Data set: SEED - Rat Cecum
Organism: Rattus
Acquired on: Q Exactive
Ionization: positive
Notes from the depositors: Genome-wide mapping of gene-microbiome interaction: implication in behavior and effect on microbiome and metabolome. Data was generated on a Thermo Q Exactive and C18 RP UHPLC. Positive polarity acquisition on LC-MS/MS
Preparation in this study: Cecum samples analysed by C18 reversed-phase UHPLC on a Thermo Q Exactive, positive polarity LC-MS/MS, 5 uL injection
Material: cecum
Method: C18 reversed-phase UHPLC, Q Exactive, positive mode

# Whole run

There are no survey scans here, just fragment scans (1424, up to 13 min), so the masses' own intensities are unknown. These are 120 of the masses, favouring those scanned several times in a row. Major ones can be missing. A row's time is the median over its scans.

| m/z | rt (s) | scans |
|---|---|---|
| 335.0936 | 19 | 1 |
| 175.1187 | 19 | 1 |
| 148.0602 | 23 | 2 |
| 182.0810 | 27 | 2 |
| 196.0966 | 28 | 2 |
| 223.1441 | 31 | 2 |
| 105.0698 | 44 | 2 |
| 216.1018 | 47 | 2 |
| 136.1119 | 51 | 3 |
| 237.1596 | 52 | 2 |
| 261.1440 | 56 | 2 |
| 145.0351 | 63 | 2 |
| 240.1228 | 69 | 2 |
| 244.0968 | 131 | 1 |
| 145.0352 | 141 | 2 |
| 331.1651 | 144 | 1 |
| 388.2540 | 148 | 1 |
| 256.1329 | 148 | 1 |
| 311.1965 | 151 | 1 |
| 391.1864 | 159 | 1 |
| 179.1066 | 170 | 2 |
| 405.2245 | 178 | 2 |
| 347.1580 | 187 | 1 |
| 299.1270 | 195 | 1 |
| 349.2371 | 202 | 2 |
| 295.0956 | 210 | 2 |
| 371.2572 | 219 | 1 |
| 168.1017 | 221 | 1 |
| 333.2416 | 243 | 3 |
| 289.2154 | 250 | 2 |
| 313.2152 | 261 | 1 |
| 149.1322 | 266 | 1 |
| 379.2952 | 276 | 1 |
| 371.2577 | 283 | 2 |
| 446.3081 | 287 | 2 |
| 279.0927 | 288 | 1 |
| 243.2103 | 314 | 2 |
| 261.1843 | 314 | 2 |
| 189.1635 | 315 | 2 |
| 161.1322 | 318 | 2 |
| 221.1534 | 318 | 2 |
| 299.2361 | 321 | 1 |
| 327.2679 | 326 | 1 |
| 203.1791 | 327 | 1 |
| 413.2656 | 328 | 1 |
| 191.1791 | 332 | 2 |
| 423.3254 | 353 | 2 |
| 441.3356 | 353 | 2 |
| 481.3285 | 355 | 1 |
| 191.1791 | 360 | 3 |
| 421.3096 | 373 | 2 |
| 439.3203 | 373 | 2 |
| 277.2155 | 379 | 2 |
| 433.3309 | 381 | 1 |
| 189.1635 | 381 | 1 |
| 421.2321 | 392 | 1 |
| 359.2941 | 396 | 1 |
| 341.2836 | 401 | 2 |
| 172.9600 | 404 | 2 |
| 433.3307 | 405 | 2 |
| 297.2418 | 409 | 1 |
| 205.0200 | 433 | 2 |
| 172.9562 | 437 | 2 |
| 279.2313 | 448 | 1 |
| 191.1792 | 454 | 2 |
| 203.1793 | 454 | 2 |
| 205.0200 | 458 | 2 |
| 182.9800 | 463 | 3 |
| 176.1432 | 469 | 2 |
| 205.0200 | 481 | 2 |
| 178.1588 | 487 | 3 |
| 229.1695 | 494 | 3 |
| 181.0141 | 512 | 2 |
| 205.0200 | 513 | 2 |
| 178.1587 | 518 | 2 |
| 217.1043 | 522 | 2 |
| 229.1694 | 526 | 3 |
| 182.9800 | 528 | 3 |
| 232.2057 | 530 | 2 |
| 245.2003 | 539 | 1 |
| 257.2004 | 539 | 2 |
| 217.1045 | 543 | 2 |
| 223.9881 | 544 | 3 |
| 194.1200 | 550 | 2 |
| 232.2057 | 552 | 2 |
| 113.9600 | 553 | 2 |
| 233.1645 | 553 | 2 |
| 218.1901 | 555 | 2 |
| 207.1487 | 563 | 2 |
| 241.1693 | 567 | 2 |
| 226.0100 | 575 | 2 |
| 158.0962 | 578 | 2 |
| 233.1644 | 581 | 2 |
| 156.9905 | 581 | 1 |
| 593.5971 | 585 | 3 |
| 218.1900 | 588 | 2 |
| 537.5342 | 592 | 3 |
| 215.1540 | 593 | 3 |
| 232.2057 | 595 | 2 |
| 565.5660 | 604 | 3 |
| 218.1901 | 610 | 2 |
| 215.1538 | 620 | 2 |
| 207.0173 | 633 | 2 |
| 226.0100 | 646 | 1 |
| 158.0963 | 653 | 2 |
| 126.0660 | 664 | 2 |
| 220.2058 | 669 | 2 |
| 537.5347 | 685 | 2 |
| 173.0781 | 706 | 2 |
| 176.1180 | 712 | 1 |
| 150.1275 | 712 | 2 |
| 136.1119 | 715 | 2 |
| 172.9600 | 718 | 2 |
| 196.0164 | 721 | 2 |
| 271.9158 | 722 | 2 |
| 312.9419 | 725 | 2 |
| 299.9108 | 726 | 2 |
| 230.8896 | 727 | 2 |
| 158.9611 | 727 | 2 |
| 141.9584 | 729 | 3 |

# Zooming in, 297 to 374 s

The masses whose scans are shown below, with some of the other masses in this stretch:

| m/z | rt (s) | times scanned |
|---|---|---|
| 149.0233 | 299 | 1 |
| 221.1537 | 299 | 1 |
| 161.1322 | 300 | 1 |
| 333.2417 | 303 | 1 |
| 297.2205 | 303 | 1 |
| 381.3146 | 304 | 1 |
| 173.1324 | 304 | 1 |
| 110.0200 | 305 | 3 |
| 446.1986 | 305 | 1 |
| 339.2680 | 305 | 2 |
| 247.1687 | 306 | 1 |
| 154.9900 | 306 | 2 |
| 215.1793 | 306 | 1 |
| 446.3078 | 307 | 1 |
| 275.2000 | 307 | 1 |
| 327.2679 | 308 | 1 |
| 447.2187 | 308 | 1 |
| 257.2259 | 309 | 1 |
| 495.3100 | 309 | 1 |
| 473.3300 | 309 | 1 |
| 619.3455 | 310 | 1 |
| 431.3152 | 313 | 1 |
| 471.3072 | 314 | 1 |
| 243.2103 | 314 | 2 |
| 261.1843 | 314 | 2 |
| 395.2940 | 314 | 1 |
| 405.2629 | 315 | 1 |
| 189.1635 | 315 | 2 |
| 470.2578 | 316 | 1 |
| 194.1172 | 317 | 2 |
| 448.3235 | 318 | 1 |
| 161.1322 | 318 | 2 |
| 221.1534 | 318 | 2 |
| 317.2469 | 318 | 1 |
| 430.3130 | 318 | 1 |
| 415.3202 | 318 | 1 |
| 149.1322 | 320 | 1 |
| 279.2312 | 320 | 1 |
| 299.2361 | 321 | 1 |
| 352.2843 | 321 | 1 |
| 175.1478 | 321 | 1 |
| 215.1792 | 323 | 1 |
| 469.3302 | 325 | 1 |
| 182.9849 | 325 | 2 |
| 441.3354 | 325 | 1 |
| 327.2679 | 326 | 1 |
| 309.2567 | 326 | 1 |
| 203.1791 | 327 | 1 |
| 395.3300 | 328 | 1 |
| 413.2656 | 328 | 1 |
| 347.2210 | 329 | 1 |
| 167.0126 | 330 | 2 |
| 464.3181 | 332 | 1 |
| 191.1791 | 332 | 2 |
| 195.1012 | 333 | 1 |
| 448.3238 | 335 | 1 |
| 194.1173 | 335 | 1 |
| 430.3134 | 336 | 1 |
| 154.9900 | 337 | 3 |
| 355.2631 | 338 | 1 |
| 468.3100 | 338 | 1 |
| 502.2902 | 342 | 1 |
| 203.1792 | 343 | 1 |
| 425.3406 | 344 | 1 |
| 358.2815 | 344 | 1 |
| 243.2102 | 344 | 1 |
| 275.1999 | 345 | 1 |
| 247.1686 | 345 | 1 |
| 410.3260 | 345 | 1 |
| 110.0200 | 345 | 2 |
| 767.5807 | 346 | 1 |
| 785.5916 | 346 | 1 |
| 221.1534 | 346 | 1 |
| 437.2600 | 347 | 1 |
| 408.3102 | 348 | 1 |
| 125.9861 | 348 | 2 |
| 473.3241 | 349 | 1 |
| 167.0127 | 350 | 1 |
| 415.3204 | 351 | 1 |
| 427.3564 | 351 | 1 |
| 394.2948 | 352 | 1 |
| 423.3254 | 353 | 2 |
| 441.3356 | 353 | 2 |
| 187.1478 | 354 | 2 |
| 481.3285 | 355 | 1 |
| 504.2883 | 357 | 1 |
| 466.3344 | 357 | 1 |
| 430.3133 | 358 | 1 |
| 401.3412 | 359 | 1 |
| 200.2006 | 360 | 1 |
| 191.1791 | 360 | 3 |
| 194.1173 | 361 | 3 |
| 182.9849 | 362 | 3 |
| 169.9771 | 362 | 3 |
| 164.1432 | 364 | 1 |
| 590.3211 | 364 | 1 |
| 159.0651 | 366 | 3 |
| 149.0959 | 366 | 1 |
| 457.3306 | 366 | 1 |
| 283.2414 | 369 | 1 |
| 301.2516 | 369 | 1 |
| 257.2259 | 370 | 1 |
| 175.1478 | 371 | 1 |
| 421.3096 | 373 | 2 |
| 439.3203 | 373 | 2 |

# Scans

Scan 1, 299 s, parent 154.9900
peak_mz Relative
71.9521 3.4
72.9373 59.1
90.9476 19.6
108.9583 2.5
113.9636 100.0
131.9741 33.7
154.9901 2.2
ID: Likely inorganic or metal-containing ion. (p = 0.80)

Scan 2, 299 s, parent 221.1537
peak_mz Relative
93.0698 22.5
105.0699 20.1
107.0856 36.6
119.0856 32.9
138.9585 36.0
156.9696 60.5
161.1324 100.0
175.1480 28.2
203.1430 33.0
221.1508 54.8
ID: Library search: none. No formula scored well. Neutral losses: H2O to 203.1430, CH2O2 to 175.1480, C2H4O2 to 161.1324. Low-mass fragments fit 161.1324 C12H17+, 119.0856 C9H11+, 107.0856 C8H11+, 105.0699 C8H9+, 93.0698 C7H9+.

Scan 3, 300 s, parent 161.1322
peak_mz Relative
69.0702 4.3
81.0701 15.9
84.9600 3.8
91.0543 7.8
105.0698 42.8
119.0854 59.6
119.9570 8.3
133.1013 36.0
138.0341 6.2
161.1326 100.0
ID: Ion formula C12H17+; adduct and structure open. (p = 1.00).
Annotated peaks: 69.0702 C5H9+; 81.0701 C6H9+; 91.0543 C7H7+; 105.0698 C8H9+; 119.0854 C9H11+; 133.1013 C10H13+; 161.1326 C12H17+ (precursor)

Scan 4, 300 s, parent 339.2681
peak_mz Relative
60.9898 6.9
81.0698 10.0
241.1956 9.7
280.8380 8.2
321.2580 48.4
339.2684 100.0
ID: Best ion formula, uncertain: C24H35O+. (p = 0.81).
Annotated peaks: 81.0698 C6H9+; 241.1956 C18H25+; 321.2580 C24H33+; 339.2684 C24H35O+ (precursor)

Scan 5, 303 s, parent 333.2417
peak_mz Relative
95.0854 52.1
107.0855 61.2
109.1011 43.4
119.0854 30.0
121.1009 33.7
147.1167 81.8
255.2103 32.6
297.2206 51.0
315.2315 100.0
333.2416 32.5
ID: Likely formula C21H32O3 ([M+H]+, ion C21H33O3+). (p = 0.87).
Structure candidates for C21H32O3 [M+H]+, most likely first: Alfaxalone, CC(=O)C1CCC2C3CCC4CC(O)CCC4(C)C3C(=O)CC12C 0.24; CC(=O)C1CCC2C3CCC4CCC(O)CC4(C)C3C(=O)CC12C 0.06; CC(=O)C1CCC2C3CCC4CCCC(O)C4(C)C3C(=O)CC12C 0.05; CC(=O)C1CCC2C3CCC4CC(O)C(=O)CC4(C)C3CCC12C 0.05; CC(=O)C1CCC2(C)C(CCC3C4CCC(=O)OC4(C)CCC32)C1 (in silico) 0.03; not listed 0.57
Annotated peaks: 95.0854 C7H11+; 107.0855 C8H11+; 109.1011 C8H13+; 119.0854 C9H11+; 121.1009 C9H13+; 147.1167 C11H15+; 255.2103 C19H27+; 297.2206 C21H29O+; 315.2315 C21H31O2+; 333.2416 C21H33O3+ (precursor)

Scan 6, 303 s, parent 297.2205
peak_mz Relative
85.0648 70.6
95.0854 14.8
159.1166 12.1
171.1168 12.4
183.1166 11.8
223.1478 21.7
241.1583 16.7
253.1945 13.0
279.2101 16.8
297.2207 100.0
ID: Appears at about the same time as scan 5, and the two masses fit one molecule, C21H32O3, as [M+H]+ there and [M+H-2H2O]+ here. So this ion is probably C21H29O+.
Annotated peaks: 85.0648 C5H9O+; 95.0854 C7H11+; 159.1166 C12H15+; 171.1168 C13H15+; 183.1166 C14H15+; 223.1478 C17H19+; 241.1583 C17H21O+; 253.1945 C19H25+; 279.2101 C21H27+; 297.2207 C21H29O+ (precursor)

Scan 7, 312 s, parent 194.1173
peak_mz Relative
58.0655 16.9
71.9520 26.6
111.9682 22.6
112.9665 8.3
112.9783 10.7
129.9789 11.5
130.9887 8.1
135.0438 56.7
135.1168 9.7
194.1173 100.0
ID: Likely formula C11H16NO2 ([M]+, ion C11H16NO2+).

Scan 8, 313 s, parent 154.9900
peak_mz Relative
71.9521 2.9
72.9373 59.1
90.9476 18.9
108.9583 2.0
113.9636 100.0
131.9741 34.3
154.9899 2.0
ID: Likely inorganic or metal-containing ion. (p = 0.80)

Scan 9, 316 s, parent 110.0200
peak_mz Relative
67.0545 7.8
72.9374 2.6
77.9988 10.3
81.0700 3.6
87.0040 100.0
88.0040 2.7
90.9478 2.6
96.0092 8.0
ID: Likely inorganic or metal-containing ion. This scan alone may not settle the call. (p = 0.90)

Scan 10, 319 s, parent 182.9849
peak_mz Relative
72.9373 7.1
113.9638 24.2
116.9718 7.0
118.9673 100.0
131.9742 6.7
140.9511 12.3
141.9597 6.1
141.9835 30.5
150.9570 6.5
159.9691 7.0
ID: Likely inorganic or metal-containing ion. (p = 0.80)

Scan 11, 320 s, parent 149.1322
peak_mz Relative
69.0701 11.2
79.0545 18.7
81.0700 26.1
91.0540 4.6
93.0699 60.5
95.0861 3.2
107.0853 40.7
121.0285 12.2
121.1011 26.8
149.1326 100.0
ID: Ion formula C11H17+; adduct and structure open. (p = 1.00).
Annotated peaks: 69.0701 C5H9+; 79.0545 C6H7+; 81.0700 C6H9+; 91.0540 C7H7+; 93.0699 C7H9+; 95.0861 C7H11+; 107.0853 C8H11+; 121.1011 C9H13+; 149.1326 C11H17+ (precursor)

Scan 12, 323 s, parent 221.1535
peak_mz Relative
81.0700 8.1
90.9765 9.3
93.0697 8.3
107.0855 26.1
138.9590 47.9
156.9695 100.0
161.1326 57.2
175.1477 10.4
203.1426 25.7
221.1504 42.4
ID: Best ion formula, uncertain: C14H21O2+.

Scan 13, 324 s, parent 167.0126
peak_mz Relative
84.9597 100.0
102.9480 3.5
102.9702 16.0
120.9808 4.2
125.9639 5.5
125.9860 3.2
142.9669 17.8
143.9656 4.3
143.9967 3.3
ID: Likely inorganic or metal-containing ion. (p = 0.80)

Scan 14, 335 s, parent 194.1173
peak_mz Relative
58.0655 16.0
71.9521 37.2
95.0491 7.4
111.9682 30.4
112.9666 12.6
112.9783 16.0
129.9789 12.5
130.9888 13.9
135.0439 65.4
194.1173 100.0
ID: Likely formula C11H16NO2 ([M]+, ion C11H16NO2+).

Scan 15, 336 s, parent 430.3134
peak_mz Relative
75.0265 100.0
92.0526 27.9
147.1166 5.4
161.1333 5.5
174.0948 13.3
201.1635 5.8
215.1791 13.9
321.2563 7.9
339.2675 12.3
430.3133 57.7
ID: Likely formula C27H47NO3S ([M+H-2H2O]+, ion C27H44NOS+). (p = 0.80).
Structure candidates for C27H47NO3S [M+H-2H2O]+, most likely first: CSCCNC(=O)CCC(C)C1CCC2C3C(O)CC4CC(O)CCC4(C)C3CCC12C 0.24; CSCCNC(=O)CCC(C)C1CCC2C3CC(O)C4CC(O)CCC4(C)C3CCC12C (in silico) 0.11; CSCCNC(=O)CCC(C)C1CCC2C3CCC4CC(O)CCC4(C)C3CC(O)C12C 0.04; not listed 0.61
Annotated peaks: 75.0265 C3H7S+; 92.0526 C3H10NS+; 147.1166 C11H15+; 161.1333 C12H17+; 174.0948 C8H16NOS+; 201.1635 C15H21+; 215.1791 C16H23+; 321.2563 C24H33+; 339.2675 C24H35O+; 430.3133 C27H44NOS+ (precursor)

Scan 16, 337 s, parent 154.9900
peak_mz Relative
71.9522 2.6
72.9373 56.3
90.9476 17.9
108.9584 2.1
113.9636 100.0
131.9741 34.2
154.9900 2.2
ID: Likely inorganic or metal-containing ion. (p = 0.80)

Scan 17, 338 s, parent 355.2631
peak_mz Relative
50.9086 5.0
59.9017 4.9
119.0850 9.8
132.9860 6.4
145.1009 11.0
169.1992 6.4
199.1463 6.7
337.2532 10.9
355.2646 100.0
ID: Best ion formula, uncertain: C24H35O2+. (p = 0.83).
Structure candidates for C24H34O2 [M+H]+, most likely first: CC(CCC(=O)O)C1CCC2C3=CCC4=CCCCC4(C)C3=CCC21C 0.06; CC12CC(=O)CCC1(C)C1CCC3(C)C(C4CCC4C34CO4)C1C1CC12 0.04; not listed 0.90
Annotated peaks: 119.0850 C9H11+; 145.1009 C11H13+; 337.2532 C24H33O+; 355.2646 C24H35O2+ (precursor)

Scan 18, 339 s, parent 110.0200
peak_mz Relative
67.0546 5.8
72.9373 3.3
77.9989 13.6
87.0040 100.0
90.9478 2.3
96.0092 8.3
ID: Likely inorganic or metal-containing ion. This scan alone may not settle the call. (p = 0.90)

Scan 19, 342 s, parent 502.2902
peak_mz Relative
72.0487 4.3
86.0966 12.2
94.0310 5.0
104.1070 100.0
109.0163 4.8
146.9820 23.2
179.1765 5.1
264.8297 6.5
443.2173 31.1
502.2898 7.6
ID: Likely formula C23H46NO7P ([M+Na]+, ion C23H46NNaO7P+). (p = 0.97). Likely class: Glycerophospholipids.
Annotated peaks: 86.0966 C5H12N+; 104.1070 C5H14NO+; 146.9820 C2H5NaO4P+; 443.2173 C20H37NaO7P+; 502.2898 C23H46NNaO7P+ (precursor)

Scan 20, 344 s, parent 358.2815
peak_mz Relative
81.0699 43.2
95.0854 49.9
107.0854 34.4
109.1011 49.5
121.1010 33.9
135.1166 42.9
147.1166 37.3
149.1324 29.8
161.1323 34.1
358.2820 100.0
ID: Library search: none. No formula scored well. Low-mass fragments fit 161.1323 C12H17+, 149.1324 C11H17+, 147.1166 C11H15+, 135.1166 C10H15+, 121.1010 C9H13+, 109.1011 C8H13+, 107.0854 C8H11+, 95.0854 C7H11+, 81.0699 C6H9+.

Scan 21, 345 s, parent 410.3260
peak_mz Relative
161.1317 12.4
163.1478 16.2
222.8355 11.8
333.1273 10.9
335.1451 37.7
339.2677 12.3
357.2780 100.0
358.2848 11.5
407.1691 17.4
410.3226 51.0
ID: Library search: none. No formula scored well. Low-mass fragments fit 163.1478 C12H19+.

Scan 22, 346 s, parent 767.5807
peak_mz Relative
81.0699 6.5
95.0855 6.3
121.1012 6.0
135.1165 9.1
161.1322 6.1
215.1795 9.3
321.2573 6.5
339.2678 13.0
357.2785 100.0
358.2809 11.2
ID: Tentatively CC(CCC(=O)OC1CCC2(C)C(CCC3C2CC(O)C2(C)C(C(C)CCC(=O)O)CCC32)C1)C1CCC2C3CCC4CC(O)CCC4(C)C3CC(O)C12C or a related isomer (C48H78O7, [M+H]+). (p = 0.51). Likely class: Steroids and steroid derivatives.
Annotated peaks: 81.0699 C6H9+; 95.0855 C7H11+; 121.1012 C9H13+; 135.1165 C10H15+; 161.1322 C12H17+; 215.1795 C16H23+; 321.2573 C24H33+; 339.2678 C24H35O+; 357.2785 C24H37O2+

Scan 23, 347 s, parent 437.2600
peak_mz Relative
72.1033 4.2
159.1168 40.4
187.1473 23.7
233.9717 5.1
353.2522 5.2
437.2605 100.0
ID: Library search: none. Formula candidates: C18H37N4O8+ 0.10. Low-mass fragments fit 159.1168 C12H15+.

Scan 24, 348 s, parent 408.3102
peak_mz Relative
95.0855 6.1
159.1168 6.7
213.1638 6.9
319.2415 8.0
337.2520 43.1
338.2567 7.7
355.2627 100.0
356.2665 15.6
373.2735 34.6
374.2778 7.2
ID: Tentatively 7alpha-hydroxy-3-oxo-5beta-cholan-24-oate, CC(CCC(=O)O)C1CCC2C3C(O)CC4CC(=O)CCC4(C)C3CCC12C or a related isomer (C24H38O4, [M+NH4]+). (p = 0.68). Likely class: Steroids and steroid derivatives.
Annotated peaks: 95.0855 C7H11+; 159.1168 C12H15+; 213.1638 C16H21+; 319.2415 C24H31+; 337.2520 C24H33O+; 355.2627 C24H35O2+; 373.2735 C24H37O3+

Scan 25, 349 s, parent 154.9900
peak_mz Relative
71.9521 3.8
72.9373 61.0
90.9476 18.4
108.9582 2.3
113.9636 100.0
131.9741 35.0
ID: Likely inorganic or metal-containing ion. (p = 0.80)

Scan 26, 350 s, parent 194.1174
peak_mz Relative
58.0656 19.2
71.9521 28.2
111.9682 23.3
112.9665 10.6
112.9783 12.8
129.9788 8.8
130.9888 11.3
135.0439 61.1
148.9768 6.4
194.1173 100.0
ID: Likely formula C11H16NO2 ([M]+, ion C11H16NO2+).

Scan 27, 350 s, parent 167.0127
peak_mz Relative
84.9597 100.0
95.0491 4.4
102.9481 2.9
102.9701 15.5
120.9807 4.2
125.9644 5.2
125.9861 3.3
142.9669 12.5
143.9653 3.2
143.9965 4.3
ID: Likely inorganic or metal-containing ion. (p = 0.80)

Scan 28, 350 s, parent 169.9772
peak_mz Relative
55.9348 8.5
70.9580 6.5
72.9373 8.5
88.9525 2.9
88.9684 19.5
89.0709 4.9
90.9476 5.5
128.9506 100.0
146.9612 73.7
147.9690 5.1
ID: Likely inorganic or metal-containing ion. (p = 0.80)

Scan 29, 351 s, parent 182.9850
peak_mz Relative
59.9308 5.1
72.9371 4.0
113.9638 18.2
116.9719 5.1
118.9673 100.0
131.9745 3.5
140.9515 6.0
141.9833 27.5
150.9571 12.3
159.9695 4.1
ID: Likely inorganic or metal-containing ion. (p = 0.80)

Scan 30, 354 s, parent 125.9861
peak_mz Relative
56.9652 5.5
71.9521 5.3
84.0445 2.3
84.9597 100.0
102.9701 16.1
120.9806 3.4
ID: Probably not a sample metabolite as such: calcium adduct ion, CaC3H4NO2+. (p = 0.65)

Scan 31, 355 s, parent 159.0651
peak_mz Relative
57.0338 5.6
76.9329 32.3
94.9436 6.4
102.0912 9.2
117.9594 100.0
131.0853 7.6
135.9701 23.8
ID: Likely inorganic or metal-containing ion. (p = 0.80)

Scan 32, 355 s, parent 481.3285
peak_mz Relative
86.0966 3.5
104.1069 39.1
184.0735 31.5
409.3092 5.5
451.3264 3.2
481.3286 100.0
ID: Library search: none. No formula scored well. Low-mass fragments fit 104.1069 C5H14NO+, 86.0966 C5H12N+.

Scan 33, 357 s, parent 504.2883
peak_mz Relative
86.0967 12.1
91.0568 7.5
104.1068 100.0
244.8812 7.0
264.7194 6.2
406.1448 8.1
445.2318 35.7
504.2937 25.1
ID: Tentatively 2-hexadecanoylthio-1-ethylphosphorylcholine, CCCCCCCCCCCCCCCC(=O)SCCOP(=O)([O-])OCC[N+](C)(C)C or a related isomer (C23H48NO5PS, [M+Na]+). (p = 0.59).
Annotated peaks: 86.0967 C5H12N+; 91.0568 C4H11S+; 104.1068 C5H14NO+; 504.2937 C23H48NNaO5PS+ (precursor)

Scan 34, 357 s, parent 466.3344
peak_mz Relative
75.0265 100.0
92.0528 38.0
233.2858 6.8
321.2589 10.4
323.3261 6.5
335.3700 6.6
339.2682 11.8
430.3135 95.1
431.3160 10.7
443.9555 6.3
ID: Tentatively CSCCNC(=O)CCC(C)C1CCC2C3CCC4CC(O)CCC4(C)C3CC(O)C12C or a related isomer (C27H47NO3S, [M+H]+). (p = 0.52). Likely class: Steroids and steroid derivatives.
Structure candidates for C27H47NO3S [M+H]+, most likely first: CSCCNC(=O)CCC(C)C1CCC2C3CCC4CC(O)CCC4(C)C3CC(O)C12C 0.38; CSCCNC(=O)CCC(C)C1CCC2C3C(O)CC4CC(O)CCC4(C)C3CCC12C 0.19; not listed 0.43
Annotated peaks: 75.0265 C3H7S+; 92.0528 C3H10NS+; 339.2682 C24H35O+; 430.3135 C27H44NOS+

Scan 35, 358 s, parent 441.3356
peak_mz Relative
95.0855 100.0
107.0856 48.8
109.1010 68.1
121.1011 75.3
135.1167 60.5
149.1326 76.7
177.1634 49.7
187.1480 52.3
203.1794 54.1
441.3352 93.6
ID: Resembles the [M+H-2H2O]+ spectrum of Obeticholic acid (CCC1C(O)C2C3CCC(C(C)CCC(=O)O)C3(C)CCC2C2(C)CCC(O)CC12, m/z 385.3101); the precursor differs by +C3H4O. That gives C29H45O3+. The scaffold is a hypothesis.
Annotated peaks: 95.0855 C7H11+; 107.0856 C8H11+; 109.1010 C8H13+; 121.1011 C9H13+; 135.1167 C10H15+; 149.1326 C11H17+; 177.1634 C13H21+; 187.1480 C14H19+; 203.1794 C15H23+; 441.3352 C29H45O3+ (precursor)

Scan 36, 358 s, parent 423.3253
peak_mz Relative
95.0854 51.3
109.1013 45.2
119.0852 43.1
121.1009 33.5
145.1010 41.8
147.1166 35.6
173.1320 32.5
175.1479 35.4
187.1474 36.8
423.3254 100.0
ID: Ion formula C29H43O2+; adduct and structure open. (p = 0.99).
Annotated peaks: 95.0854 C7H11+; 109.1013 C8H13+; 119.0852 C9H11+; 121.1009 C9H13+; 145.1010 C11H13+; 147.1166 C11H15+; 173.1320 C13H17+; 175.1479 C13H19+; 187.1474 C14H19+; 423.3254 C29H43O2+ (precursor)

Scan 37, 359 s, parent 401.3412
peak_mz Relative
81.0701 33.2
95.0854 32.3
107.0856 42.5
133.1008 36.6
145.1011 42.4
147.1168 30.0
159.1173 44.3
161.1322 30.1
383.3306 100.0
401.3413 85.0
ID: [M+H-2H2O]+ of C27H48O4; probably 5beta-cholestane-3alpha,7alpha,12alpha,26-tetrol, CC(CO)CCCC(C)C1CCC2C3C(O)CC4CC(O)CCC4(C)C3CC(O)C12C or a near isomer. (p = 0.78). Likely class: Steroids and steroid derivatives.
Structure candidates for C27H48O4 [M+H-2H2O]+, most likely first: 5beta-cholestane-3alpha,7alpha,12alpha,26-tetrol, CC(CO)CCCC(C)C1CCC2C3C(O)CC4CC(O)CCC4(C)C3CC(O)C12C 0.25; not listed 0.75
Annotated peaks: 81.0701 C6H9+; 95.0854 C7H11+; 107.0856 C8H11+; 133.1008 C10H13+; 145.1011 C11H13+; 147.1168 C11H15+; 159.1173 C12H15+; 161.1322 C12H17+; 383.3306 C27H43O+; 401.3413 C27H45O2+ (precursor)

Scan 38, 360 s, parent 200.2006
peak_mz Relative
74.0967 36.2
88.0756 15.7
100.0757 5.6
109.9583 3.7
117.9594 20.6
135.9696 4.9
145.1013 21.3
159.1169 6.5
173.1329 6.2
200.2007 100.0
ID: Likely formula C12H25NO ([M+H]+, ion C12H26NO+).

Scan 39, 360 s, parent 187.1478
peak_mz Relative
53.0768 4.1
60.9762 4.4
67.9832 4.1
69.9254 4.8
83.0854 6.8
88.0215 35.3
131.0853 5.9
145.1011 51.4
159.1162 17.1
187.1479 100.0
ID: Ion formula C14H19+; adduct and structure open. (p = 1.00).
Annotated peaks: 83.0854 C6H11+; 131.0853 C10H11+; 145.1011 C11H13+; 159.1162 C12H15+; 187.1479 C14H19+ (precursor)

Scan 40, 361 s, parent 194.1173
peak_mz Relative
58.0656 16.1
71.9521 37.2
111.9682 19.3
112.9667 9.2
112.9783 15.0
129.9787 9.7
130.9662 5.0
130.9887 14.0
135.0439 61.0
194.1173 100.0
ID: Likely formula C11H16NO2 ([M]+, ion C11H16NO2+).

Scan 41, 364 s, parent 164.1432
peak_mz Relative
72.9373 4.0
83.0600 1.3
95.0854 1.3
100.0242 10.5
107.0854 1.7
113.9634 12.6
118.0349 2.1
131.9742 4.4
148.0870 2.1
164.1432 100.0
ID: Likely inorganic or metal-containing ion. This scan alone may not settle the call. (p = 0.78)

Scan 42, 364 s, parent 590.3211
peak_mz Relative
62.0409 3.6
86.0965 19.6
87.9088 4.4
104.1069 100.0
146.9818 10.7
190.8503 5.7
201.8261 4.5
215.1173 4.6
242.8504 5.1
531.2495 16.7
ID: A weak lead: LPC 22:6, C30H50NO7P, [M+Na]+. (p = 0.60).
Annotated peaks: 86.0965 C5H12N+; 104.1069 C5H14NO+; 146.9818 C2H5NaO4P+; 531.2495 C27H41NaO7P+

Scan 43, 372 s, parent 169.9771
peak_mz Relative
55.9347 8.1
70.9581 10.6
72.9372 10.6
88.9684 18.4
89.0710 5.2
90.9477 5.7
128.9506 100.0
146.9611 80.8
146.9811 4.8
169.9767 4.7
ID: Likely inorganic or metal-containing ion. (p = 0.80)

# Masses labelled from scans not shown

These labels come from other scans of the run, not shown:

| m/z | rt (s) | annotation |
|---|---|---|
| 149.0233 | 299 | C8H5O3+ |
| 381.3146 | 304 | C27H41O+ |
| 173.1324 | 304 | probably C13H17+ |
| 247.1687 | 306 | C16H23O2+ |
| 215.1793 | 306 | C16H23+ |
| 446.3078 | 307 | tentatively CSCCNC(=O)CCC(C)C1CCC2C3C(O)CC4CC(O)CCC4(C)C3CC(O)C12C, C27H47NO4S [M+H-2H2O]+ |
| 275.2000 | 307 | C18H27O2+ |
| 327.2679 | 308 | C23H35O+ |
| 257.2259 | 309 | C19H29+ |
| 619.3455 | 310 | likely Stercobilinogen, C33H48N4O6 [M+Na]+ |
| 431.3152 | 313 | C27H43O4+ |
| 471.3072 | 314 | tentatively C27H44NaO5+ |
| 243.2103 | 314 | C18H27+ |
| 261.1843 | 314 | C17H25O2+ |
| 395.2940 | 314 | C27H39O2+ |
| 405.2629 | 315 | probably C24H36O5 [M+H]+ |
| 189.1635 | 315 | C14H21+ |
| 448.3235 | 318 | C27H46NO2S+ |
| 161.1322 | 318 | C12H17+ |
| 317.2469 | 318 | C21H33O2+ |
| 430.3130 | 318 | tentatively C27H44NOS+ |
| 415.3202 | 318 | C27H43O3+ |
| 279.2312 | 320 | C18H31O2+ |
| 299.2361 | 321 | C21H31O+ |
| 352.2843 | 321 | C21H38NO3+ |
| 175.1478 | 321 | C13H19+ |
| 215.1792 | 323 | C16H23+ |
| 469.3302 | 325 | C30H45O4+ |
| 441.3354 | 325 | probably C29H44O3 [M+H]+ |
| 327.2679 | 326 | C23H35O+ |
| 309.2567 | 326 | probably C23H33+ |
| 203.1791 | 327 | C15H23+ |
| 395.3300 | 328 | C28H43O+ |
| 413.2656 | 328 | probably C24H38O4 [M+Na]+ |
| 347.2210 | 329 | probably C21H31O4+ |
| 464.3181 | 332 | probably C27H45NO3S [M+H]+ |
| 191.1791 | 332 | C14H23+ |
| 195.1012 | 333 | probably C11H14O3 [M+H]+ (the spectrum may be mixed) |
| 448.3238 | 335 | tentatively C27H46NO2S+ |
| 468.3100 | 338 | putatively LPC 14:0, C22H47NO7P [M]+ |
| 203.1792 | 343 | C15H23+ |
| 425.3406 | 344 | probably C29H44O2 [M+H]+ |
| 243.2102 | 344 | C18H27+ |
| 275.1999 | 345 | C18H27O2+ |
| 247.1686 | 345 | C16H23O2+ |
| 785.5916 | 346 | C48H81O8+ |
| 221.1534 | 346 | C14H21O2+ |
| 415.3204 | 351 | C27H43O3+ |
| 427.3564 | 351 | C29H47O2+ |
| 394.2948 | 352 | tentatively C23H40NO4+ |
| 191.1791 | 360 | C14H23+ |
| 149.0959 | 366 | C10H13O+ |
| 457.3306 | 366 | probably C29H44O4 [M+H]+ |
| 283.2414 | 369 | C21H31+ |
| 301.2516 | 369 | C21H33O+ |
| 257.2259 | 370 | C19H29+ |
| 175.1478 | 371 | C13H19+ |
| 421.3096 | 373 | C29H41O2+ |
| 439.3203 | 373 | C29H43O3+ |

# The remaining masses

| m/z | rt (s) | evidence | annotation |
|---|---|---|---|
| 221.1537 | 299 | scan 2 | not assigned |
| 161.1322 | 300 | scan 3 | C12H17+ |
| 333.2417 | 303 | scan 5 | probably C21H32O3 [M+H]+ |
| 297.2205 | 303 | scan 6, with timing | probably [M+H-2H2O]+ of the molecule that gives 333.2417 (C21H32O3) |
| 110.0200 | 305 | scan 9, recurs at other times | probably an inorganic or metal-containing ion (perhaps background, or a peak's tail) |
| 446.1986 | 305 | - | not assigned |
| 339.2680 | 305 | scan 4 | tentatively C24H35O+ |
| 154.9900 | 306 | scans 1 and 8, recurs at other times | probably an inorganic or metal-containing ion (perhaps background, or a peak's tail) |
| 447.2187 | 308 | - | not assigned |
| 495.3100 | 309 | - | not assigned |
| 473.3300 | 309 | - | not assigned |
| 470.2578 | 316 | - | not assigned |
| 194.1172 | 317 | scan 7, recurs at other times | probably C11H16NO2 [M]+ (perhaps background, or a peak's tail) |
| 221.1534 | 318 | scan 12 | tentatively C14H21O2+ |
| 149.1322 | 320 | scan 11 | C11H17+ |
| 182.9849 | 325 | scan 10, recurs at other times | probably an inorganic or metal-containing ion (perhaps background, or a peak's tail) |
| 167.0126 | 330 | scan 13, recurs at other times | probably an inorganic or metal-containing ion (perhaps background, or a peak's tail) |
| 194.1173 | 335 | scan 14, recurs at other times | probably C11H16NO2 [M]+ (perhaps background, or a peak's tail) |
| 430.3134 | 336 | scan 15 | probably C27H47NO3S [M+H-2H2O]+ |
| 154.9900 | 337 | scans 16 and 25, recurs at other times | probably an inorganic or metal-containing ion (perhaps background, or a peak's tail) |
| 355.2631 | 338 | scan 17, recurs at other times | tentatively C24H35O2+ (perhaps background, or a peak's tail) |
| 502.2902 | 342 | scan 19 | probably C23H46NO7P [M+Na]+ |
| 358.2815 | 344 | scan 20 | not assigned |
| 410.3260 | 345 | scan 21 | not assigned |
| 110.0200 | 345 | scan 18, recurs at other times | probably an inorganic or metal-containing ion (perhaps background, or a peak's tail) |
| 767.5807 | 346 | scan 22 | tentatively CC(CCC(=O)OC1CCC2(C)C(CCC3C2CC(O)C2(C)C(C(C)CCC(=O)O)CCC32)C1)C1CCC2C3CCC4CC(O)CCC4(C)C3CC(O)C12C or an isomer, C48H78O7 [M+H]+ |
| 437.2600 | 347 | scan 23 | not assigned |
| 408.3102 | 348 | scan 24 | tentatively 7alpha-hydroxy-3-oxo-5beta-cholan-24-oate or an isomer, C24H38O4 [M+NH4]+ |
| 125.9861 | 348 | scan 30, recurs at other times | probably a calcium adduct ion (perhaps background, or a peak's tail) |
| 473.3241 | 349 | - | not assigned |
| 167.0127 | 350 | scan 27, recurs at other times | probably an inorganic or metal-containing ion (perhaps background, or a peak's tail) |
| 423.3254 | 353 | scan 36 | C29H43O2+ |
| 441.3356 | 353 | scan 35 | C29H45O3+ |
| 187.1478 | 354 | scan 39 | C14H19+ |
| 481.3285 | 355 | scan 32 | not assigned |
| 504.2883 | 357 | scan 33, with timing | tentatively 2-hexadecanoylthio-1-ethylphosphorylcholine or an isomer, C23H48NO5PS [M+Na]+, though it may just be [M+K]+ of the molecule that gives 466.3344 (C27H47NO3S) |
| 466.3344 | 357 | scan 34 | tentatively CSCCNC(=O)CCC(C)C1CCC2C3CCC4CC(O)CCC4(C)C3CC(O)C12C or an isomer, C27H47NO3S [M+H]+ |
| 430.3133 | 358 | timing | probably [M+H-2H2O]+ of the molecule that gives 466.3344 (C27H47NO3S) |
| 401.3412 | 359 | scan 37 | likely 5beta-cholestane-3alpha,7alpha,12alpha,26-tetrol or an isomer, C27H48O4 [M+H-2H2O]+ |
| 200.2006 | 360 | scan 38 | probably C12H25NO [M+H]+ |
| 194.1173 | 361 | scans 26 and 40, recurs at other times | probably C11H16NO2 [M]+ (perhaps background, or a peak's tail) |
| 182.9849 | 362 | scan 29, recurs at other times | probably an inorganic or metal-containing ion (perhaps background, or a peak's tail) |
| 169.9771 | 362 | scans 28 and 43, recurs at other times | probably an inorganic or metal-containing ion (perhaps background, or a peak's tail) |
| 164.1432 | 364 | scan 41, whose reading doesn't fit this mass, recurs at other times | not assigned (perhaps background, or a peak's tail) |
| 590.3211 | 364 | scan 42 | tentatively LPC 22:6, C30H50NO7P [M+Na]+ |
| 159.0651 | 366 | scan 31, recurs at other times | probably an inorganic or metal-containing ion (perhaps background, or a peak's tail) |

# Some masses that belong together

- At 303 s, 2 masses probably come from one molecule, C21H32O3: 333.2417 [M+H]+ and 297.2205 [M+H-2H2O]+.
- At 357 s, 2 masses probably come from one molecule, tentatively CSCCNC(=O)CCC(C)C1CCC2C3CCC4CC(O)CCC4(C)C3CC(O)C12C or an isomer (C27H47NO3S): 466.3344 [M+H]+ and 430.3133 [M+H-2H2O]+.